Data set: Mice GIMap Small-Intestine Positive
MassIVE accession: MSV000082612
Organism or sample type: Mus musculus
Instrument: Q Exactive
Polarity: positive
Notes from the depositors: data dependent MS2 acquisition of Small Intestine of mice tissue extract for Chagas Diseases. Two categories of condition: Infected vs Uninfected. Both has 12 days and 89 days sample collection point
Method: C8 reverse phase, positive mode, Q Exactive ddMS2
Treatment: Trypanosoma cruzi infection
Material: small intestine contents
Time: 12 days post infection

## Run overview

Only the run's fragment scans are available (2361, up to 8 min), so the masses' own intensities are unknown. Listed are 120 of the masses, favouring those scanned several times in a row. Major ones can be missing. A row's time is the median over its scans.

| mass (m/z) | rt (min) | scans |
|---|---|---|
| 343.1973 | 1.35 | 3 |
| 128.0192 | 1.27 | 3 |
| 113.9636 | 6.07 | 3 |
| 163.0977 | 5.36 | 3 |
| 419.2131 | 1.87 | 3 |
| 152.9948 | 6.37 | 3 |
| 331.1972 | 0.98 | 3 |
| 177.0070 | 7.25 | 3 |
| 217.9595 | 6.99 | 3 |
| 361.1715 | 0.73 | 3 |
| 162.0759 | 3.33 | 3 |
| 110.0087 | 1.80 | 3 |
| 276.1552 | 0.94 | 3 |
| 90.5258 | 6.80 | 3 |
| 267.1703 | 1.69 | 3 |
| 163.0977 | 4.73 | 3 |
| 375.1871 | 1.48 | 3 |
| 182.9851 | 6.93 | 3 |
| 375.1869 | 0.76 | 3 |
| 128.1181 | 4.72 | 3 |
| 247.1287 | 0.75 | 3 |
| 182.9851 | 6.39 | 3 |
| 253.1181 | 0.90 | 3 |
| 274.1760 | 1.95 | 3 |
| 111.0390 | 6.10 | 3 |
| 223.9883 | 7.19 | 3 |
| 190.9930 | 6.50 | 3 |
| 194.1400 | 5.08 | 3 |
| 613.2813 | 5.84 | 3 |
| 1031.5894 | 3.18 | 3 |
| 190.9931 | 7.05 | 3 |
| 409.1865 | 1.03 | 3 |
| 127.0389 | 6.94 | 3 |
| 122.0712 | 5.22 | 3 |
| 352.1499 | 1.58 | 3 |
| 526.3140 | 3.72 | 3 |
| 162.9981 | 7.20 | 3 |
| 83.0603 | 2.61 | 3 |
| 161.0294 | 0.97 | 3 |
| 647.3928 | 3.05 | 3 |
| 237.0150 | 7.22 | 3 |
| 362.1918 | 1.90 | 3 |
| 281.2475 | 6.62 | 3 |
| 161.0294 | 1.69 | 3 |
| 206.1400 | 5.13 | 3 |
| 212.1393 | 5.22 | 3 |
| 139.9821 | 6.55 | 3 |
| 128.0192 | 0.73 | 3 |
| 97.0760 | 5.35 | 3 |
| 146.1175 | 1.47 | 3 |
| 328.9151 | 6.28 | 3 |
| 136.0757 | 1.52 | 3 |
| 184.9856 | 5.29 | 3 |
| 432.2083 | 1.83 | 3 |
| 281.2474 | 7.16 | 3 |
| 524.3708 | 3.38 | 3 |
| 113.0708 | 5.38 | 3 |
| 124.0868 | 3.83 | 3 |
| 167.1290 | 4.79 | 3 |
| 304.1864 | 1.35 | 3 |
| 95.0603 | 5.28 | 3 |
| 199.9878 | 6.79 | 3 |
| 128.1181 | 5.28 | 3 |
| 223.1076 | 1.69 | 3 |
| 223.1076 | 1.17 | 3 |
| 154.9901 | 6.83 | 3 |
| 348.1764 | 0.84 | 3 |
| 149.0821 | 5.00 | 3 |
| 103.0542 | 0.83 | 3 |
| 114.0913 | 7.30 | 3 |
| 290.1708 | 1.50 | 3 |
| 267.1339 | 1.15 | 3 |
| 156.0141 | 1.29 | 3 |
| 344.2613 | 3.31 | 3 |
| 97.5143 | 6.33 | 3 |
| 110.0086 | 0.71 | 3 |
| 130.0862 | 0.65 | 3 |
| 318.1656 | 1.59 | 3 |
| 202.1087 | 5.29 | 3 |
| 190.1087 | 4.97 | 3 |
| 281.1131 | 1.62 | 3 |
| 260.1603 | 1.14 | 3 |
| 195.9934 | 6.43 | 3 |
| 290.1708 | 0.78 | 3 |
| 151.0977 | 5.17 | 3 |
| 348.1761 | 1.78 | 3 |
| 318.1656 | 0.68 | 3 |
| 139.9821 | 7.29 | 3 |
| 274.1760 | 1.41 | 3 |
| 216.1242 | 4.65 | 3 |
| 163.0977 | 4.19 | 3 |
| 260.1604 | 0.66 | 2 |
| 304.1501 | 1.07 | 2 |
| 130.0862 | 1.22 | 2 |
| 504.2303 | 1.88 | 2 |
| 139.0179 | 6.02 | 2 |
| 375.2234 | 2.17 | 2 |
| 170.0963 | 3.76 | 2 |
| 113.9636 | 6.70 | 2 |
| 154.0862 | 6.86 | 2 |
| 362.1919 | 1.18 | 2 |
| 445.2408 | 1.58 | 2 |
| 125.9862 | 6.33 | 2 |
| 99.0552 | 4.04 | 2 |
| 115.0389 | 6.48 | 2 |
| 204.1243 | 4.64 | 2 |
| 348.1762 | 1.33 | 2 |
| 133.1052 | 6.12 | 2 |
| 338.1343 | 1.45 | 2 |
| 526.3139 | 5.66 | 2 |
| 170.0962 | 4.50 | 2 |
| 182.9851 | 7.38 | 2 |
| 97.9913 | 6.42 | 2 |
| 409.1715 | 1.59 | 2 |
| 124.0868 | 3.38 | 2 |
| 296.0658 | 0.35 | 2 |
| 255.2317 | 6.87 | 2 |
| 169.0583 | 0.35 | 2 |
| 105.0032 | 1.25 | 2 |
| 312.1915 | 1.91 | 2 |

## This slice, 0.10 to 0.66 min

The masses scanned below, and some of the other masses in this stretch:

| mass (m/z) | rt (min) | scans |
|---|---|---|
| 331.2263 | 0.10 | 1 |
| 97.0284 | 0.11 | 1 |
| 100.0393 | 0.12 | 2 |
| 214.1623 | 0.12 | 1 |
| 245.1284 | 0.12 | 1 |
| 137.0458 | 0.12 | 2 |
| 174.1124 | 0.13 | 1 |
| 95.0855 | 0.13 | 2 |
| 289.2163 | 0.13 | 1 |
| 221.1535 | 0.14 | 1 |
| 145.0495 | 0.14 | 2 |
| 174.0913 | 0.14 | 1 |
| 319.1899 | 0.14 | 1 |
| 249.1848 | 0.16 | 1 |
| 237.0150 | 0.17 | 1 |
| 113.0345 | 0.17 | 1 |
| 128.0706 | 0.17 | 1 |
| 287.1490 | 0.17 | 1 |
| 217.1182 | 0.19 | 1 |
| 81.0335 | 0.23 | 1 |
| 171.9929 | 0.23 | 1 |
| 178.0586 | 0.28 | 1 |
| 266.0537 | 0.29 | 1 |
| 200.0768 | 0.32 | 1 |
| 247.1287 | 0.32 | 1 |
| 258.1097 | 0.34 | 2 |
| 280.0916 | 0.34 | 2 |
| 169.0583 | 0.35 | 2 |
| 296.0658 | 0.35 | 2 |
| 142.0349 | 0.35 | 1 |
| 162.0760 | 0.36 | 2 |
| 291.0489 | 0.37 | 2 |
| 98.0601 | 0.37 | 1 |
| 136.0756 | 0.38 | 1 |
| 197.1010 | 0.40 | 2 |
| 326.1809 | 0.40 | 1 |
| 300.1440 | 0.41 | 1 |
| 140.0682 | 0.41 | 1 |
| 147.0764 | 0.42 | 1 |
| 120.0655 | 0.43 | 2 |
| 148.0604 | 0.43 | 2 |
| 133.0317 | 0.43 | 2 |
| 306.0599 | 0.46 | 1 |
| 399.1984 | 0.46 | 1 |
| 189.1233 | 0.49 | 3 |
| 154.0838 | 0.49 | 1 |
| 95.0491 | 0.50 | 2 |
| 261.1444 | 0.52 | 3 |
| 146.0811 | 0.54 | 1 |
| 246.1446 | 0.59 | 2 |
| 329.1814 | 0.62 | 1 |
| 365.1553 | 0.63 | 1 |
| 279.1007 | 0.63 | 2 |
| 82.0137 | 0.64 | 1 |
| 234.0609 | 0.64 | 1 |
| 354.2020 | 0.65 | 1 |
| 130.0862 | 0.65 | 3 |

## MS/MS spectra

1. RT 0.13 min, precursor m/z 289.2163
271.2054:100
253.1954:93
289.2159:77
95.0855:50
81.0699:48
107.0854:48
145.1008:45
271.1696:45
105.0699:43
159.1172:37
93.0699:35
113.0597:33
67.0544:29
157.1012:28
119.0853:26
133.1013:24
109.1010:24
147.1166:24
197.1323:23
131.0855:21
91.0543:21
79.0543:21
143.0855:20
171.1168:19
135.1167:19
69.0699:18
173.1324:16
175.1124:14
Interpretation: The ion is C19H29O2+. Class: Steroids and steroid derivatives.
Annotated peaks:
- 289.2159 C19H29O2+ precursor
- 271.2054 C19H27O+ (H2O lost)
- 253.1954 C19H25+ (2 H2O lost)
- 175.1124 C12H15O+
- 173.1324 C13H17+
- 171.1168 C13H15+
- 159.1172 C12H15+
- 157.1012 C12H13+
- 147.1166 C11H15+
- 145.1008 C11H13+
- 143.0855 C11H11+
- 135.1167 C10H15+
- 133.1013 C10H13+
- 131.0855 C10H11+
- 119.0853 C9H11+
- 113.0597 C6H9O2+
- 109.1010 C8H13+
- 107.0854 C8H11+
- 105.0699 C8H9+
- 95.0855 C7H11+
- 93.0699 C7H9+
- 91.0543 C7H7+
- 81.0699 C6H9+
- 79.0543 C6H7+
- 69.0699 C5H9+
- 67.0544 C5H7+

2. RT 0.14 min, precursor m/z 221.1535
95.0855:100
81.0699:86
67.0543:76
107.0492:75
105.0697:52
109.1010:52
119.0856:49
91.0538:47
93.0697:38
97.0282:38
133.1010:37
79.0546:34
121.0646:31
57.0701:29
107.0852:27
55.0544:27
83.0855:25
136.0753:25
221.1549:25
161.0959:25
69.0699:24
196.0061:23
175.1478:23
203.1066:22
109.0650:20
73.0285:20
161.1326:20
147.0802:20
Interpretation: Formula only (level 4): ion C14H21O2+; adduct uncertain.
Annotated peaks:
- 221.1549 C14H21O2+ precursor
- 175.1478 C13H19+ (CH2O2 lost)
- 161.1326 C12H17+ (C2H4O2 lost)
- 161.0959 C11H13O+ (C3H8O lost)
- 147.0802 C10H11O+ (C4H10O lost)
- 133.1010 C10H13+ (C4H8O2 lost)
- 121.0646 C8H9O+
- 119.0856 C9H11+
- 109.1010 C8H13+
- 109.0650 C7H9O+
- 107.0852 C8H11+
- 107.0492 C7H7O+
- 105.0697 C8H9+
- 97.0282 C5H5O2+
- 95.0855 C7H11+
- 93.0697 C7H9+
- 91.0538 C7H7+
- 83.0855 C6H11+
- 81.0699 C6H9+
- 79.0546 C6H7+
- 73.0285 C3H5O2+
- 69.0699 C5H9+
- 67.0543 C5H7+
- 57.0701 C4H9+
- 55.0544 C4H7+

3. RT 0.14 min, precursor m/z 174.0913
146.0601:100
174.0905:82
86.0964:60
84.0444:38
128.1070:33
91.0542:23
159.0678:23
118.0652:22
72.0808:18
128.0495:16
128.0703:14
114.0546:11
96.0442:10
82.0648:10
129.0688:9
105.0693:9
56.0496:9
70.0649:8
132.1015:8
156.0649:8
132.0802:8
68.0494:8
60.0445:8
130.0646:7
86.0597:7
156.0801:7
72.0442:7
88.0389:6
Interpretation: Ion formula probably C11H12NO+.
Annotated peaks:
- 174.0905 C11H12NO+ precursor
- 159.0678 C10H9NO+•
- 156.0801 C11H10N+ (H2O lost)
- 146.0601 C9H8NO+ (C2H4 lost)
- 132.0802 C9H10N+ (C2H2O lost)
- 130.0646 C9H8N+ (C2H4O lost)
- 128.0495 C9H6N+ (C2H6O lost)
- 118.0652 C8H8N+ (C3H4O lost)
- 105.0693 C8H9+ (C3H3NO lost)
- 96.0442 C5H6NO+ (C6H6 lost)
- 91.0542 C7H7+ (C4H5NO lost)
- 86.0597 C4H8NO+ (C7H4 lost)
- 84.0444 C4H6NO+ (C7H6 lost)
- 82.0648 C5H8N+ (C6H4O lost)
- 72.0442 C3H6NO+
- 70.0649 C4H8N+
- 68.0494 C4H6N+
- 60.0445 C2H6NO+
- 56.0496 C3H6N+

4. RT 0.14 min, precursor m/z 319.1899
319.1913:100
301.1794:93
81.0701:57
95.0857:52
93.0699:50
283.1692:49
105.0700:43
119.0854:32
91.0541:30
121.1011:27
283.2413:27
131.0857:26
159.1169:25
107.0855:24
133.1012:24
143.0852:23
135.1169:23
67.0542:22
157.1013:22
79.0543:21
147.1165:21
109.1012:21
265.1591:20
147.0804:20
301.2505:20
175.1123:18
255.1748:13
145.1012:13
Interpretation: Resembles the [M+H-H2O]+ spectrum of Gitoxigenin (CC12CCC(O)CC1CCC1C2CCC2(C)C(C3=CC(=O)OC3)C(O)CC12O, m/z 373.2373); the precursor differs by -C4H6. Ion formula C19H27O4+. The formula is firmer than the structure.
Annotated peaks:
- 319.1913 C19H27O4+ precursor
- 301.1794 C19H25O3+ (H2O lost)
- 283.1692 C19H23O2+ (2 H2O lost)
- 265.1591 C19H21O+ (3 H2O lost)
- 255.1748 C18H23O+ (CH2O2 + H2O lost)
- 159.1169 C12H15+
- 157.1013 C12H13+
- 147.1165 C11H15+
- 145.1012 C11H13+
- 143.0852 C11H11+
- 135.1169 C10H15+
- 133.1012 C10H13+
- 131.0857 C10H11+
- 121.1011 C9H13+
- 119.0854 C9H11+
- 109.1012 C8H13+
- 107.0855 C8H11+
- 105.0700 C8H9+
- 95.0857 C7H11+
- 93.0699 C7H9+
- 91.0541 C7H7+
- 81.0701 C6H9+
- 79.0543 C6H7+
- 67.0542 C5H7+

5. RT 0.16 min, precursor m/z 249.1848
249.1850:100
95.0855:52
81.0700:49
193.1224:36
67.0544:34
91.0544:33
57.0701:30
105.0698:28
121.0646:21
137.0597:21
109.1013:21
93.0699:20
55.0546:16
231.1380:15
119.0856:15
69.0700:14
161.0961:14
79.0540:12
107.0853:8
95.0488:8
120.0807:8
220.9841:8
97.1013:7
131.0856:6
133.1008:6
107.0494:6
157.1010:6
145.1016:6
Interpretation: Ion C16H25O2+; neutral C16H24O2, RDBE 5; structure open.
Annotated peaks:
- 249.1850 C16H25O2+ precursor
- 193.1224 C12H17O2+ (C4H8 lost)
- 161.0961 C11H13O+ (C5H12O lost)
- 145.1016 C11H13+
- 137.0597 C8H9O2+
- 133.1008 C10H13+
- 131.0856 C10H11+
- 121.0646 C8H9O+
- 119.0856 C9H11+
- 109.1013 C8H13+
- 107.0853 C8H11+
- 107.0494 C7H7O+
- 105.0698 C8H9+
- 97.1013 C7H13+
- 95.0855 C7H11+
- 95.0488 C6H7O+
- 93.0699 C7H9+
- 91.0544 C7H7+
- 81.0700 C6H9+
- 79.0540 C6H7+
- 69.0700 C5H9+
- 67.0544 C5H7+
- 57.0701 C4H9+
- 55.0546 C4H7+

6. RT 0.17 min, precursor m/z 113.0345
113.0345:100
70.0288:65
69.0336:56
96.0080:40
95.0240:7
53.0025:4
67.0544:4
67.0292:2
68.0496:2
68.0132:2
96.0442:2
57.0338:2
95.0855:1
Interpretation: The ion is C4H5N2O2+. Class: Diazines. Possibly formed in the source.
Annotated peaks:
- 113.0345 C4H5N2O2+ precursor
- 96.0080 C4H2NO2+ (NH3 lost)
- 95.0240 C4H3N2O+ (H2O lost)
- 70.0288 C3H4NO+ (HNCO lost)
- 53.0025 C3HO+ (CH4N2O lost)

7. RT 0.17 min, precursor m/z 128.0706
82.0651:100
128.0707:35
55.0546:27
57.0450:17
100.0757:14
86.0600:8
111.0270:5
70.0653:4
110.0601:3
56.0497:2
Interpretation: The ion is C6H10NO2+.
Annotated peaks:
- 128.0707 C6H10NO2+ precursor
- 100.0757 C5H10NO+ (CO lost)
- 86.0600 C4H8NO+ (C2H2O lost)
- 82.0651 C5H8N+ (CH2O2 lost)
- 55.0546 C4H7+ (C2H3NO2 lost)

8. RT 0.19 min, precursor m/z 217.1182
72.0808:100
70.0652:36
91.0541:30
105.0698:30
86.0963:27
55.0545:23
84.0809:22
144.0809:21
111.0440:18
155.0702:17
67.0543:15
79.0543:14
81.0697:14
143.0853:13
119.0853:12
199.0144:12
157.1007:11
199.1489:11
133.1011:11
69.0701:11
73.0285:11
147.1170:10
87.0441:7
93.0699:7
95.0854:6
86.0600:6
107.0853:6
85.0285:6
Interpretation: The ion is C9H17N2O4+.
Annotated peaks:
- 155.0702 C8H11O3+ (CH6N2O lost)
- 111.0440 C6H7O2+
- 107.0853 C8H11+
- 105.0698 C8H9+
- 95.0854 C7H11+
- 93.0699 C7H9+
- 91.0541 C7H7+
- 87.0441 C4H7O2+
- 86.0963 C5H12N+
- 86.0600 C4H8NO+
- 85.0285 C4H5O2+
- 84.0809 C5H10N+
- 81.0697 C6H9+
- 79.0543 C6H7+
- 73.0285 C3H5O2+
- 72.0808 C4H10N+
- 70.0652 C4H8N+
- 69.0701 C5H9+
- 67.0543 C5H7+
- 55.0545 C4H7+

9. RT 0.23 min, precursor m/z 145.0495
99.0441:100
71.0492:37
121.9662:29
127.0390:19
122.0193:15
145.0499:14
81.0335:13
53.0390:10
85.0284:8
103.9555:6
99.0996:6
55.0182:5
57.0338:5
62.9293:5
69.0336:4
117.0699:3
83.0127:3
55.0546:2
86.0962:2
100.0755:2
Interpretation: The ion is C6H9O4+.
Annotated peaks:
- 145.0499 C6H9O4+ precursor
- 127.0390 C6H7O3+ (H2O lost)
- 99.0441 C5H7O2+ (CH2O2 lost)
- 85.0284 C4H5O2+ (C2H4O2 lost)
- 81.0335 C5H5O+ (CH2O2 + H2O lost)
- 71.0492 C4H7O+ (C2H2O3 lost)
- 57.0338 C3H5O+ (C3H4O3 lost)
- 55.0182 C3H3O+ (C3H6O3 lost)
- 53.0390 C4H5+ (C2H4O4 lost)

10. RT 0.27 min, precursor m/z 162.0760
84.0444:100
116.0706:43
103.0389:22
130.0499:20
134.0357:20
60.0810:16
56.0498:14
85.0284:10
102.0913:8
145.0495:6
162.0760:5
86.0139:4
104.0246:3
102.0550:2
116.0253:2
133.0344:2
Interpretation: C6H11NO4, [M+H]+: Glutamic acid gamma methyl ester or an isomer (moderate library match). O=C(O)C(N)CCC(=O)OC.
Annotated peaks:
- 162.0760 C6H12NO4+ precursor
- 145.0495 C6H9O4+ (NH3 lost)
- 130.0499 C5H8NO3+ (CH4O lost)
- 116.0706 C5H10NO2+ (CH2O2 lost)
- 103.0389 C4H7O3+ (C2H5NO lost)
- 102.0550 C4H8NO2+ (C2H4O2 lost)
- 85.0284 C4H5O2+ (C2H7NO2 lost)
- 84.0444 C4H6NO+ (C2H6O3 lost)
- 56.0498 C3H6N+

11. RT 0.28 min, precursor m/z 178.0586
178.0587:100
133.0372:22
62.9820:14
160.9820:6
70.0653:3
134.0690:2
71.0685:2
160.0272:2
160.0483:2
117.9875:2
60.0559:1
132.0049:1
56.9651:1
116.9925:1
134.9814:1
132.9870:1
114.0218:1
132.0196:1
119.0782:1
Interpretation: Best structure, with high confidence: histidine, NC(Cc1c[nH]cn1)C(=O)O (C6H9N3O2, [M+Na]+). Class: Carboxylic acids and derivatives.
Candidates for C6H9N3O2 [M+Na]+, with the chance of each:
- histidine, NC(Cc1c[nH]cn1)C(=O)O 93%
- other 7%
Annotated peaks:
- 178.0587 C6H9N3NaO2+ precursor
- 160.0483 C6H7N3NaO+ (H2O lost)
- 134.0690 C5H9N3Na+ (CO2 lost)
- 133.0372 C5H6N2NaO+ (CH3NO lost)
- 70.0653 C4H8N+

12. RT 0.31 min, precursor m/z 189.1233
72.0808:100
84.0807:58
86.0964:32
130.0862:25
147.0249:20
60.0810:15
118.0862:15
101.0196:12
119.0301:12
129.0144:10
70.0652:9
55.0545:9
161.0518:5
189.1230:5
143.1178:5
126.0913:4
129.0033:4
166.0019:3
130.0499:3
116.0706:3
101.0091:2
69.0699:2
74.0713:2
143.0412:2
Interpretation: C8H17N2O3+; most likely C8H16N2O3 as [M+H]+. No structure assigned. Class: Carboxylic acids and derivatives.
Candidates for C8H16N2O3 [M+H]+, with the chance of each:
- Val-L-Ala, CC(NC(=O)C(N)C(C)C)C(=O)O 7%
- Ala-Val, CC(N)C(=O)NC(C(=O)O)C(C)C 3%
- other 90%
Annotated peaks:
- 189.1230 C8H17N2O3+ precursor
- 143.1178 C7H15N2O+ (CH2O2 lost)
- 130.0862 C6H12NO2+ (C2H5NO lost)
- 118.0862 C5H12NO2+ (C3H5NO lost)
- 86.0964 C5H12N+
- 84.0807 C5H10N+
- 72.0808 C4H10N+
- 70.0652 C4H8N+
- 60.0810 C3H10N+
- 55.0545 C4H7+

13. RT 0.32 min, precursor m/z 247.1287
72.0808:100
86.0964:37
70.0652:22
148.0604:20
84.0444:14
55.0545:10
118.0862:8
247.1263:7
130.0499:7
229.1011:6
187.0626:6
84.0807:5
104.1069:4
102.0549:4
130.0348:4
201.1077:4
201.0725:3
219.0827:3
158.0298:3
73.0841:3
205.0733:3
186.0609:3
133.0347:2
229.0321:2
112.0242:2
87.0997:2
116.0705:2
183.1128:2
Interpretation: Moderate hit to Val-Glu, CC(C)C(N)C(=O)NC(CCC(=O)O)C(=O)O; C10H18N2O5 as [M+H]+. The formula is firmer than the structure. (Organic acids and derivatives / Carboxylic acids and derivatives).
Annotated peaks:
- 247.1263 C10H19N2O5+ precursor
- 148.0604 C5H10NO4+ (C5H9NO lost)
- 130.0499 C5H8NO3+
- 102.0549 C4H8NO2+
- 84.0444 C4H6NO+
- 72.0808 C4H10N+
- 55.0545 C4H7+

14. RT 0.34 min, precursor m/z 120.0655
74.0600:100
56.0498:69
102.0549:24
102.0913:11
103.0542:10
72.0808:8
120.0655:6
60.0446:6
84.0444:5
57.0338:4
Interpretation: The ion is C4H10NO3+. Class: Carboxylic acids and derivatives.
Annotated peaks:
- 120.0655 C4H10NO3+ precursor
- 102.0549 C4H8NO2+ (H2O lost)
- 84.0444 C4H6NO+ (2 H2O lost)
- 74.0600 C3H8NO+ (CH2O2 lost)
- 60.0446 C2H6NO+ (C2H4O2 lost)
- 57.0338 C3H5O+ (CH5NO2 lost)
- 56.0498 C3H6N+ (CH2O2 + H2O lost)

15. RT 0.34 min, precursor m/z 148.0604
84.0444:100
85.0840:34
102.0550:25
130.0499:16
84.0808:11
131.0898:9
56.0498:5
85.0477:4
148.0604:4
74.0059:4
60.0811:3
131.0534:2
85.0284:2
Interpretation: Best structure, with high confidence: glutamic acid, NC(CCC(=O)O)C(=O)O (C5H9NO4, [M+H]+). Class: Carboxylic acids and derivatives.
Candidates for C5H9NO4 [M+H]+, with the chance of each:
- glutamic acid, NC(CCC(=O)O)C(=O)O 90%
- other 10%
Annotated peaks:
- 148.0604 C5H10NO4+ precursor
- 130.0499 C5H8NO3+ (H2O lost)
- 102.0550 C4H8NO2+ (CH2O2 lost)
- 84.0444 C4H6NO+ (CH2O2 + H2O lost)
- 56.0498 C3H6N+ (C2H4O4 lost)

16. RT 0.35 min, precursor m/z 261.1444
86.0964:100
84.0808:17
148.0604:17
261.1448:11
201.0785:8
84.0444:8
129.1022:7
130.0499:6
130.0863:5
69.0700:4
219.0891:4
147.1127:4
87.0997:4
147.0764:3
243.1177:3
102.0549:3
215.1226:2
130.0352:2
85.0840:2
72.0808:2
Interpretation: [M+H]+ of C11H20N2O5. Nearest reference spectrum Leu-Glu, CC(C)CC(N)C(=O)NC(CCC(=O)O)C(=O)O; the fit is partial, so an isomer is as likely.
Annotated peaks:
- 261.1448 C11H21N2O5+ precursor
- 148.0604 C5H10NO4+
- 147.1127 C6H15N2O2+
- 147.0764 C5H11N2O3+
- 130.0863 C6H12NO2+
- 130.0499 C5H8NO3+
- 129.1022 C6H13N2O+
- 102.0549 C4H8NO2+
- 86.0964 C5H12N+
- 84.0808 C5H10N+
- 84.0444 C4H6NO+
- 72.0808 C4H10N+
- 69.0700 C5H9+

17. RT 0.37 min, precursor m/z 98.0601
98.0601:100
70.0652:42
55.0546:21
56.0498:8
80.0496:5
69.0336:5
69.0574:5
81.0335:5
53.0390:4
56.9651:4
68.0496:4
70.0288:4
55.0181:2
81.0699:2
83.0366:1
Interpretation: The ion is C5H8NO+.
Annotated peaks:
- 98.0601 C5H8NO+ precursor
- 81.0335 C5H5O+ (NH3 lost)
- 80.0496 C5H6N+ (H2O lost)
- 70.0652 C4H8N+ (CO lost)
- 70.0288 C3H4NO+ (C2H4 lost)
- 69.0336 C4H5O+ (CH3N lost)
- 68.0496 C4H6N+ (CH2O lost)
- 56.0498 C3H6N+ (C2H2O lost)
- 55.0546 C4H7+ (HNCO lost)
- 55.0181 C3H3O+ (C2H5N lost)
- 53.0390 C4H5+ (CH3NO lost)

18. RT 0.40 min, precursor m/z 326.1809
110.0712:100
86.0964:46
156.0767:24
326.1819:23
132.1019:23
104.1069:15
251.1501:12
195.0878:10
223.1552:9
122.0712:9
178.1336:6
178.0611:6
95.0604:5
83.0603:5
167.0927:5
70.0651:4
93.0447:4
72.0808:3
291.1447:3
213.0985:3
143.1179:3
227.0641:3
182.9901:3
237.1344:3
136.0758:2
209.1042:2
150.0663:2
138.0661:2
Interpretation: C14H24N5O4+; most likely C14H23N5O4 as [M+H]+. No structure assigned. Class: Polypeptides.
Annotated peaks:
- 326.1819 C14H24N5O4+ precursor
- 251.1501 C12H19N4O2+ (C2H5NO2 lost)
- 223.1552 C11H19N4O+
- 195.0878 C8H11N4O2+
- 178.1336 C10H16N3+
- 178.0611 C8H8N3O2+
- 167.0927 C7H11N4O+
- 156.0767 C6H10N3O2+
- 132.1019 C6H14NO2+
- 122.0712 C6H8N3+
- 110.0712 C5H8N3+
- 104.1069 C5H14NO+
- 95.0604 C5H7N2+
- 86.0964 C5H12N+
- 83.0603 C4H7N2+
- 70.0651 C4H8N+

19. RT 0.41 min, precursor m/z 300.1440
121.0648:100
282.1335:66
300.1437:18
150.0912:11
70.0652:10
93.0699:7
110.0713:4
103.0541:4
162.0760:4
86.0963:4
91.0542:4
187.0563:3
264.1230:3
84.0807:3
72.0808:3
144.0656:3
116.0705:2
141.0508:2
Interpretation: C14H22NO6+; most likely C14H21NO6 as [M+H]+. No structure assigned.
Candidates for C14H21NO6 [M+H]+, with the chance of each:
- Oc1ccc(CCNCC2(O)OCC(O)C(O)C2O)cc1 (in silico) 6%
- OCC1OC(O)(CNCCc2ccc(O)cc2)C(O)C1O (in silico) 5%
- other 89%
Annotated peaks:
- 300.1437 C14H22NO6+ precursor
- 282.1335 C14H20NO5+ (H2O lost)
- 162.0760 C6H12NO4+
- 150.0912 C9H12NO+
- 121.0648 C8H9O+
- 103.0541 C8H7+
- 93.0699 C7H9+
- 86.0963 C5H12N+
- 70.0652 C4H8N+

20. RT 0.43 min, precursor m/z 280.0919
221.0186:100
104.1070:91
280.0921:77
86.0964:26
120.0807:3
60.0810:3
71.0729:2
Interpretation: C8H20NO6P, seen as [M+Na]+. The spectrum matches Glycero-3-phosphocholine, C[N+](C)(C)CCOP(=O)([O-])OCC(O)CO (MSI level 2). Isomers are not excluded.
Annotated peaks:
- 280.0921 C8H20NNaO6P+ precursor
- 221.0186 C5H11NaO6P+ (piece *CCOP(=O)([O-])OCC(O)CO)
- 104.1070 C5H14NO+ choline
- 86.0964 C5H12N+
- 60.0810 C3H10N+ protonated trimethylamine

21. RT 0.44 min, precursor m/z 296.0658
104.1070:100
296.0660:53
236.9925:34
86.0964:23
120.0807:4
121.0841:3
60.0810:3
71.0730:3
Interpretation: Comes out with scan 20, and together they fit one molecule, C8H20NO6P, as [M+Na]+ there and [M+K]+ here. Best structure, with high confidence: Glycero-3-phosphocholine, C[N+](C)(C)CCOP(=O)([O-])OCC(O)CO (C8H20NO6P, [M+K]+). Class: Glycerophospholipids.
Candidates for C8H20NO6P [M+K]+, with the chance of each:
- Glycero-3-phosphocholine, C[N+](C)(C)CCOP(=O)([O-])OCC(O)CO 95%
- other 5%
Annotated peaks:
- 296.0660 C8H20KNO6P+ precursor
- 236.9925 C5H11KO6P+ (piece *CCOP(=O)([O-])OCC(O)CO)
- 104.1070 C5H14NO+ choline
- 86.0964 C5H12N+

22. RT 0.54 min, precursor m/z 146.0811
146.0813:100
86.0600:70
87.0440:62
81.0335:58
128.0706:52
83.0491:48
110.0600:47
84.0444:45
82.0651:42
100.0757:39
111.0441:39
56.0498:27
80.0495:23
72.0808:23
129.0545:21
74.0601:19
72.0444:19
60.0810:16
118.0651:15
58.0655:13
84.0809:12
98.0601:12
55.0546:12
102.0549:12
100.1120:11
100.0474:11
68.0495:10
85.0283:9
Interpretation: The ion is C6H12NO3+.
Annotated peaks:
- 146.0813 C6H12NO3+ precursor
- 129.0545 C6H9O3+ (NH3 lost)
- 128.0706 C6H10NO2+ (H2O lost)
- 111.0441 C6H7O2+ (H2O + NH3 lost)
- 110.0600 C6H8NO+ (2 H2O lost)
- 102.0549 C4H8NO2+ (C2H4O lost)
- 100.0757 C5H10NO+ (CH2O2 lost)
- 98.0601 C5H8NO+ (CH4O2 lost)
- 87.0440 C4H7O2+ (C2H5NO lost)
- 86.0600 C4H8NO+ (C2H4O2 lost)
- 85.0283 C4H5O2+ (C2H7NO lost)
- 84.0809 C5H10N+ (CH2O3 lost)
- 84.0444 C4H6NO+ (C2H6O2 lost)
- 83.0491 C5H7O+ (CH5NO2 lost)
- 82.0651 C5H8N+ (CH2O2 + H2O lost)
- 81.0335 C5H5O+
- 80.0495 C5H6N+
- 74.0601 C3H8NO+ (C3H4O2 lost)
- 72.0808 C4H10N+ (C2H2O3 lost)
- 72.0444 C3H6NO+ (C3H6O2 lost)
- 68.0495 C4H6N+ (C2H6O3 lost)
- 60.0810 C3H10N+ (C3H2O3 lost)
- 58.0655 C3H8N+ (C3H4O3 lost)
- 56.0498 C3H6N+ (C3H6O3 lost)
- 55.0546 C4H7+ (C2H5NO3 lost)

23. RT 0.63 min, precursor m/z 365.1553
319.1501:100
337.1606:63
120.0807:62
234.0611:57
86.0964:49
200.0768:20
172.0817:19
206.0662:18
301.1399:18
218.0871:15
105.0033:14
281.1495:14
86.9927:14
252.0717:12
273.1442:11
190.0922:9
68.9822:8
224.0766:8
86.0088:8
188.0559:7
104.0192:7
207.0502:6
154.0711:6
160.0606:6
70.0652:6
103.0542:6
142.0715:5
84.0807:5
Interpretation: Formula only (level 4): C14H24N2O9, [M+H]+.
Annotated peaks:
- 337.1606 C13H25N2O8+ (CO lost)
- 319.1501 C13H23N2O7+ (CH2O2 lost)
- 301.1399 C13H21N2O6+ (CH2O2 + H2O lost)
- 273.1442 C12H21N2O5+ (C2H4O4 lost)
- 252.0717 C8H14NO8+
- 234.0611 C8H12NO7+
- 224.0766 C7H14NO7+
- 207.0502 C7H11O7+
- 206.0662 C7H12NO6+
- 200.0768 C5H14NO7+
- 188.0559 C7H10NO5+
- 160.0606 C6H10NO4+
- 154.0711 C4H12NO5+
- 120.0807 C8H10N+
- 103.0542 C8H7+
- 86.0964 C5H12N+
- 84.0807 C5H10N+
- 70.0652 C4H8N+

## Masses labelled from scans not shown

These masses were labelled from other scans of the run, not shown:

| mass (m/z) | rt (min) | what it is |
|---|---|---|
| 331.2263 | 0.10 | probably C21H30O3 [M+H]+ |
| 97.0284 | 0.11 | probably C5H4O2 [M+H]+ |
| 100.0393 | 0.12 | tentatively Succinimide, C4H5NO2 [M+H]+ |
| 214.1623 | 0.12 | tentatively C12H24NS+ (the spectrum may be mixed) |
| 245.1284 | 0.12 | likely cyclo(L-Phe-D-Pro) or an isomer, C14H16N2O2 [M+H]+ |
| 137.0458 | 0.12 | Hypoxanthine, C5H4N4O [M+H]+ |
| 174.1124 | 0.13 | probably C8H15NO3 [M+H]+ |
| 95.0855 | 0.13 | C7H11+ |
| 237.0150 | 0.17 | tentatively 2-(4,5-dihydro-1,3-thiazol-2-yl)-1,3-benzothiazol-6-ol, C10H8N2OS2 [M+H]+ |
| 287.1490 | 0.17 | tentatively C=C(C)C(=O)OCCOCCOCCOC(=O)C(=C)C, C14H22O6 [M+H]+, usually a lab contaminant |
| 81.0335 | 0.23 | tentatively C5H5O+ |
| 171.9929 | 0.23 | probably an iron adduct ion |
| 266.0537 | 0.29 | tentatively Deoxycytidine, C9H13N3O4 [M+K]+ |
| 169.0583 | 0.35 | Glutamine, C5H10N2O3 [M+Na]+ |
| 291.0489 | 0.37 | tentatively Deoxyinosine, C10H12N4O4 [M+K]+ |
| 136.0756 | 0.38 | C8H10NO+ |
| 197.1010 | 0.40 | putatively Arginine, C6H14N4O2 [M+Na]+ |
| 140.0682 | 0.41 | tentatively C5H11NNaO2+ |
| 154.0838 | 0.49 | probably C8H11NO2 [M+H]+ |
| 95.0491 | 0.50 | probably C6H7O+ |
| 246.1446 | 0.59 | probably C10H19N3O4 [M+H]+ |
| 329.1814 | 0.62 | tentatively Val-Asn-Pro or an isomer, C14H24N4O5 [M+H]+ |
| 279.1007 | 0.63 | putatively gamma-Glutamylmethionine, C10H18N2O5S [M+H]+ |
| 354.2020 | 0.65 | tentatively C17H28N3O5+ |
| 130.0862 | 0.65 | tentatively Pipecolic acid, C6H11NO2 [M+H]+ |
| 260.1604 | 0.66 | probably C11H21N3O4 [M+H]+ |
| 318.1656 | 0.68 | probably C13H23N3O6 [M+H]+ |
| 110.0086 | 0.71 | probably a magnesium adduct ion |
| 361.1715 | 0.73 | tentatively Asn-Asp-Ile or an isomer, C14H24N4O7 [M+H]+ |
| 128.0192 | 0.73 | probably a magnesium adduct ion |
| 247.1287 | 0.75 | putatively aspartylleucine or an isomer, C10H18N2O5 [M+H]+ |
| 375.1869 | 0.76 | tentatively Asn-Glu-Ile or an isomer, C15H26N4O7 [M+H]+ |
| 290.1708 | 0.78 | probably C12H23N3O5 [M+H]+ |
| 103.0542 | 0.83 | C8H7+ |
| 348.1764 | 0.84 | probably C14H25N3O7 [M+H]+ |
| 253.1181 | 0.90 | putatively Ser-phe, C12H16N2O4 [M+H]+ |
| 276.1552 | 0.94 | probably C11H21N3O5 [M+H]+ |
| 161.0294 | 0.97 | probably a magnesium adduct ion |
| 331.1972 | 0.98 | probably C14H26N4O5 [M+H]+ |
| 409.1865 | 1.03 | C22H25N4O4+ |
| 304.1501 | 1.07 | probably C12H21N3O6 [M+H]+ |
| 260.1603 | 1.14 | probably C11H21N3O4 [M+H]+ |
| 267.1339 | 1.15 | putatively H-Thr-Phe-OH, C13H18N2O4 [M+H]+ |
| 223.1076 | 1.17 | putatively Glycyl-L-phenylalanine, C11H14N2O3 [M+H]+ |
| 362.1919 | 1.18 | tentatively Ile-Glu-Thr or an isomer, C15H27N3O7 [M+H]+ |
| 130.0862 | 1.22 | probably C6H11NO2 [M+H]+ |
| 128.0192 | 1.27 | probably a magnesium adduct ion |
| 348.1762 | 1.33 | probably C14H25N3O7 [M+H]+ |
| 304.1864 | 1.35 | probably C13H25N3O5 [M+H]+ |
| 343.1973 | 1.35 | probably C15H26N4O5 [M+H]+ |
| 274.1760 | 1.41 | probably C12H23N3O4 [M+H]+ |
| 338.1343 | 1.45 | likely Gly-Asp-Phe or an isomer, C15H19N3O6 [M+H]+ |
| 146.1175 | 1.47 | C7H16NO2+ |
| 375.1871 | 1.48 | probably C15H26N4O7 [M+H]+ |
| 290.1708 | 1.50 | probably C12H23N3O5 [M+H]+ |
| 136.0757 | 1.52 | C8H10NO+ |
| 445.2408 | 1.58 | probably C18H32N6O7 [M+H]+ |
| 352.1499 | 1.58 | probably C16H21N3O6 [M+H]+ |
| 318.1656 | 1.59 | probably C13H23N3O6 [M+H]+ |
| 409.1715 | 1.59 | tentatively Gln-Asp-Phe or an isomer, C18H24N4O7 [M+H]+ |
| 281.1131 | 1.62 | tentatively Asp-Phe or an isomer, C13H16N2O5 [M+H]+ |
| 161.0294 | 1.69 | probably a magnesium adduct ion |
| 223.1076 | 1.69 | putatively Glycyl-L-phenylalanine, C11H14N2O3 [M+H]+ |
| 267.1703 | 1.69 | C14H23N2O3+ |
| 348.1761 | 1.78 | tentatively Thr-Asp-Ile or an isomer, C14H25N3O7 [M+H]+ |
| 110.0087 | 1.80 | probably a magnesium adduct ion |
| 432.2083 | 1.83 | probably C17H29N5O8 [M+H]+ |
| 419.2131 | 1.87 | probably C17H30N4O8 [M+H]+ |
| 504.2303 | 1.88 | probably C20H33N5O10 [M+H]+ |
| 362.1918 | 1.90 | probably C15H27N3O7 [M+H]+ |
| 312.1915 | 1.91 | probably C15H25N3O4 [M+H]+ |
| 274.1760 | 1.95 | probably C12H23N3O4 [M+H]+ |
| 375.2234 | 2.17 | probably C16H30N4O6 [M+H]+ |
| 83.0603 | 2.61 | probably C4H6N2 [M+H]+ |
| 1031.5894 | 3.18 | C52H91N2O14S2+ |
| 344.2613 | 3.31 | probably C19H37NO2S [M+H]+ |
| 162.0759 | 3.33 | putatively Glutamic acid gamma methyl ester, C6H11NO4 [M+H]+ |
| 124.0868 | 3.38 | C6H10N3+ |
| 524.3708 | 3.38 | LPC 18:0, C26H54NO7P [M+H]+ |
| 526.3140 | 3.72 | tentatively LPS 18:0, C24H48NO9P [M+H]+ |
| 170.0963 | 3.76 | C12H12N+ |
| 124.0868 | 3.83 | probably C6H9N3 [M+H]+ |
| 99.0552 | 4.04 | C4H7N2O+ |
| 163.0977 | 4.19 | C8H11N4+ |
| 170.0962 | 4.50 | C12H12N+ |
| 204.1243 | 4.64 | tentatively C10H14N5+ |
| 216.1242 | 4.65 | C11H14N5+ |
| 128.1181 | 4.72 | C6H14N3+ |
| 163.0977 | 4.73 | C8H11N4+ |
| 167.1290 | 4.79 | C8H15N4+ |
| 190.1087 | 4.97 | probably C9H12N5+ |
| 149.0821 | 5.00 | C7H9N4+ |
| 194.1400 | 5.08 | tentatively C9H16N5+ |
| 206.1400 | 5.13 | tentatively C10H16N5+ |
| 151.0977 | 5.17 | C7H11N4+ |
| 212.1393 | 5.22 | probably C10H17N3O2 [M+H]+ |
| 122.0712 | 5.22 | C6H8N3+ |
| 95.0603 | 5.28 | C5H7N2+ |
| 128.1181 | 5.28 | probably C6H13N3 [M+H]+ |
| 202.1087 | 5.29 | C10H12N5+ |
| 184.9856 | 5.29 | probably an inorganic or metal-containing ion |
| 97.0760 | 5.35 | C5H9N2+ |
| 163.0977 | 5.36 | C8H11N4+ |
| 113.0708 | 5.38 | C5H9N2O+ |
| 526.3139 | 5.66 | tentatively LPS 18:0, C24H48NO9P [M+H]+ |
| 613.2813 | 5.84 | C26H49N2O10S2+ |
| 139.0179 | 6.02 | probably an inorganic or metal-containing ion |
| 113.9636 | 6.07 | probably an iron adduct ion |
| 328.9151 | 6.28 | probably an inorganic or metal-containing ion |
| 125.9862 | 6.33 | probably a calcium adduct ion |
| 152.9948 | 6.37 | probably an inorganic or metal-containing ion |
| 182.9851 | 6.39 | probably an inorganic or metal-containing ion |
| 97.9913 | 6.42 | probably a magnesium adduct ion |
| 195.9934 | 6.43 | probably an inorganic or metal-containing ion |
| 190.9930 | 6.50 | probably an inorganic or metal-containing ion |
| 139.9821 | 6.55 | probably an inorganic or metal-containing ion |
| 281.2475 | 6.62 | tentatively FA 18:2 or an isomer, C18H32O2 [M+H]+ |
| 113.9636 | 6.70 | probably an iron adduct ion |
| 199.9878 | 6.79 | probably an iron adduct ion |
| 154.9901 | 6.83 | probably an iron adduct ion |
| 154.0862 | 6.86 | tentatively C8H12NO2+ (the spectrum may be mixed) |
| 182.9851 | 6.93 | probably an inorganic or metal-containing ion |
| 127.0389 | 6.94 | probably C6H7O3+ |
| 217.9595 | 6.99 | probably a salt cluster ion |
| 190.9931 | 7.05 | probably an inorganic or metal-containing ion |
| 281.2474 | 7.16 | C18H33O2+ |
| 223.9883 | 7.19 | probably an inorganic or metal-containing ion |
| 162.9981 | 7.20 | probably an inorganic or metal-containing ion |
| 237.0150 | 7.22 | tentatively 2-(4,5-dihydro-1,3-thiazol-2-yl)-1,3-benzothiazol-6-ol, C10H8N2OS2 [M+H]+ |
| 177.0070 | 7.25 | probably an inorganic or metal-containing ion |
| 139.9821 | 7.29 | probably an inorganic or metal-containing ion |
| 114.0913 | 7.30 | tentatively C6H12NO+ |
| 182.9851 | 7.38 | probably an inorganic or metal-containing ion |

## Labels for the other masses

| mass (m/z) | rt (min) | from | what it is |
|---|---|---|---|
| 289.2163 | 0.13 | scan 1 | C19H29O2+ |
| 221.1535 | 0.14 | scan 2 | C14H21O2+ |
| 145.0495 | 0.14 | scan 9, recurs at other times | C6H9O4+ (perhaps background, or a peak's tail) |
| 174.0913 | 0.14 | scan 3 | tentatively C11H12NO+ |
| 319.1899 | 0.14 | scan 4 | C19H27O4+ |
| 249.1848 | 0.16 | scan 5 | C16H25O2+ |
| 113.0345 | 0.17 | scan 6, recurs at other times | C4H5N2O2+ (perhaps background, or a peak's tail) |
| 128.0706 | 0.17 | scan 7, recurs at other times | C6H10NO2+ (perhaps background, or a peak's tail) |
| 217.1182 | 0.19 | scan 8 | C9H17N2O4+ |
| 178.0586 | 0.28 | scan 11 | histidine, C6H9N3O2 [M+Na]+ |
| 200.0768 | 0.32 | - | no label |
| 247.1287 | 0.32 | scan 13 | tentatively Val-Glu or an isomer, C10H18N2O5 [M+H]+ |
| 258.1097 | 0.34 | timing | probably [M+H]+ of the molecule that gives 280.0916 (putatively Glycero-3-phosphocholine) |
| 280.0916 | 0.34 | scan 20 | putatively Glycero-3-phosphocholine, C8H20NO6P [M+Na]+ |
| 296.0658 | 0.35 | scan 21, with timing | probably [M+K]+ of the molecule that gives 280.0916 (putatively Glycero-3-phosphocholine) |
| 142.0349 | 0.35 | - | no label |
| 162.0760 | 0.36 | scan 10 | tentatively Glutamic acid gamma methyl ester or an isomer, C6H11NO4 [M+H]+ |
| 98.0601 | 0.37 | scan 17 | C5H8NO+ |
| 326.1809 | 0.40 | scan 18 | probably C14H23N5O4 [M+H]+ |
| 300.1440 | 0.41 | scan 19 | probably C14H21NO6 [M+H]+ |
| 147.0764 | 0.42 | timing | probably [M+H]+ of the molecule that gives 169.0583 (Glutamine) |
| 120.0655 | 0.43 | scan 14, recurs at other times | C4H10NO3+ (perhaps background, or a peak's tail) |
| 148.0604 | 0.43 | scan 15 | glutamic acid, C5H9NO4 [M+H]+ |
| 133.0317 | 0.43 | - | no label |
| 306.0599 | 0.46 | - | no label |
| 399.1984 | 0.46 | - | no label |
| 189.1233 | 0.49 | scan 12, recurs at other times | probably C8H16N2O3 [M+H]+ (perhaps background, or a peak's tail) |
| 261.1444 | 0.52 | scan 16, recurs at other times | tentatively Leu-Glu or an isomer, C11H20N2O5 [M+H]+ (perhaps background, or a peak's tail) |
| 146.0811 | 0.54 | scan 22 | C6H12NO3+ |
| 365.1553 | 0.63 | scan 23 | probably C14H24N2O9 [M+H]+ |
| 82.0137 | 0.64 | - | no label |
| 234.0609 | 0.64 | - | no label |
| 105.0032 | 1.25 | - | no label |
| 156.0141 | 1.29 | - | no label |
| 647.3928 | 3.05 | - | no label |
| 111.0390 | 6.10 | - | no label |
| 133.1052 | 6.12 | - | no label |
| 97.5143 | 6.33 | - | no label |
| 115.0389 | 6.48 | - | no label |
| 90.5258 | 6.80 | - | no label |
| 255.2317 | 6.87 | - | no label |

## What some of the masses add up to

- At 0.34 min, 3 masses probably come from one molecule, putatively Glycero-3-phosphocholine (C8H20NO6P): 280.0916 [M+Na]+, 258.1097 [M+H]+ and 296.0658 [M+K]+.
- At 0.35 min, 2 masses probably come from one molecule, Glutamine (C5H10N2O3): 169.0583 [M+Na]+ and 147.0764 [M+H]+.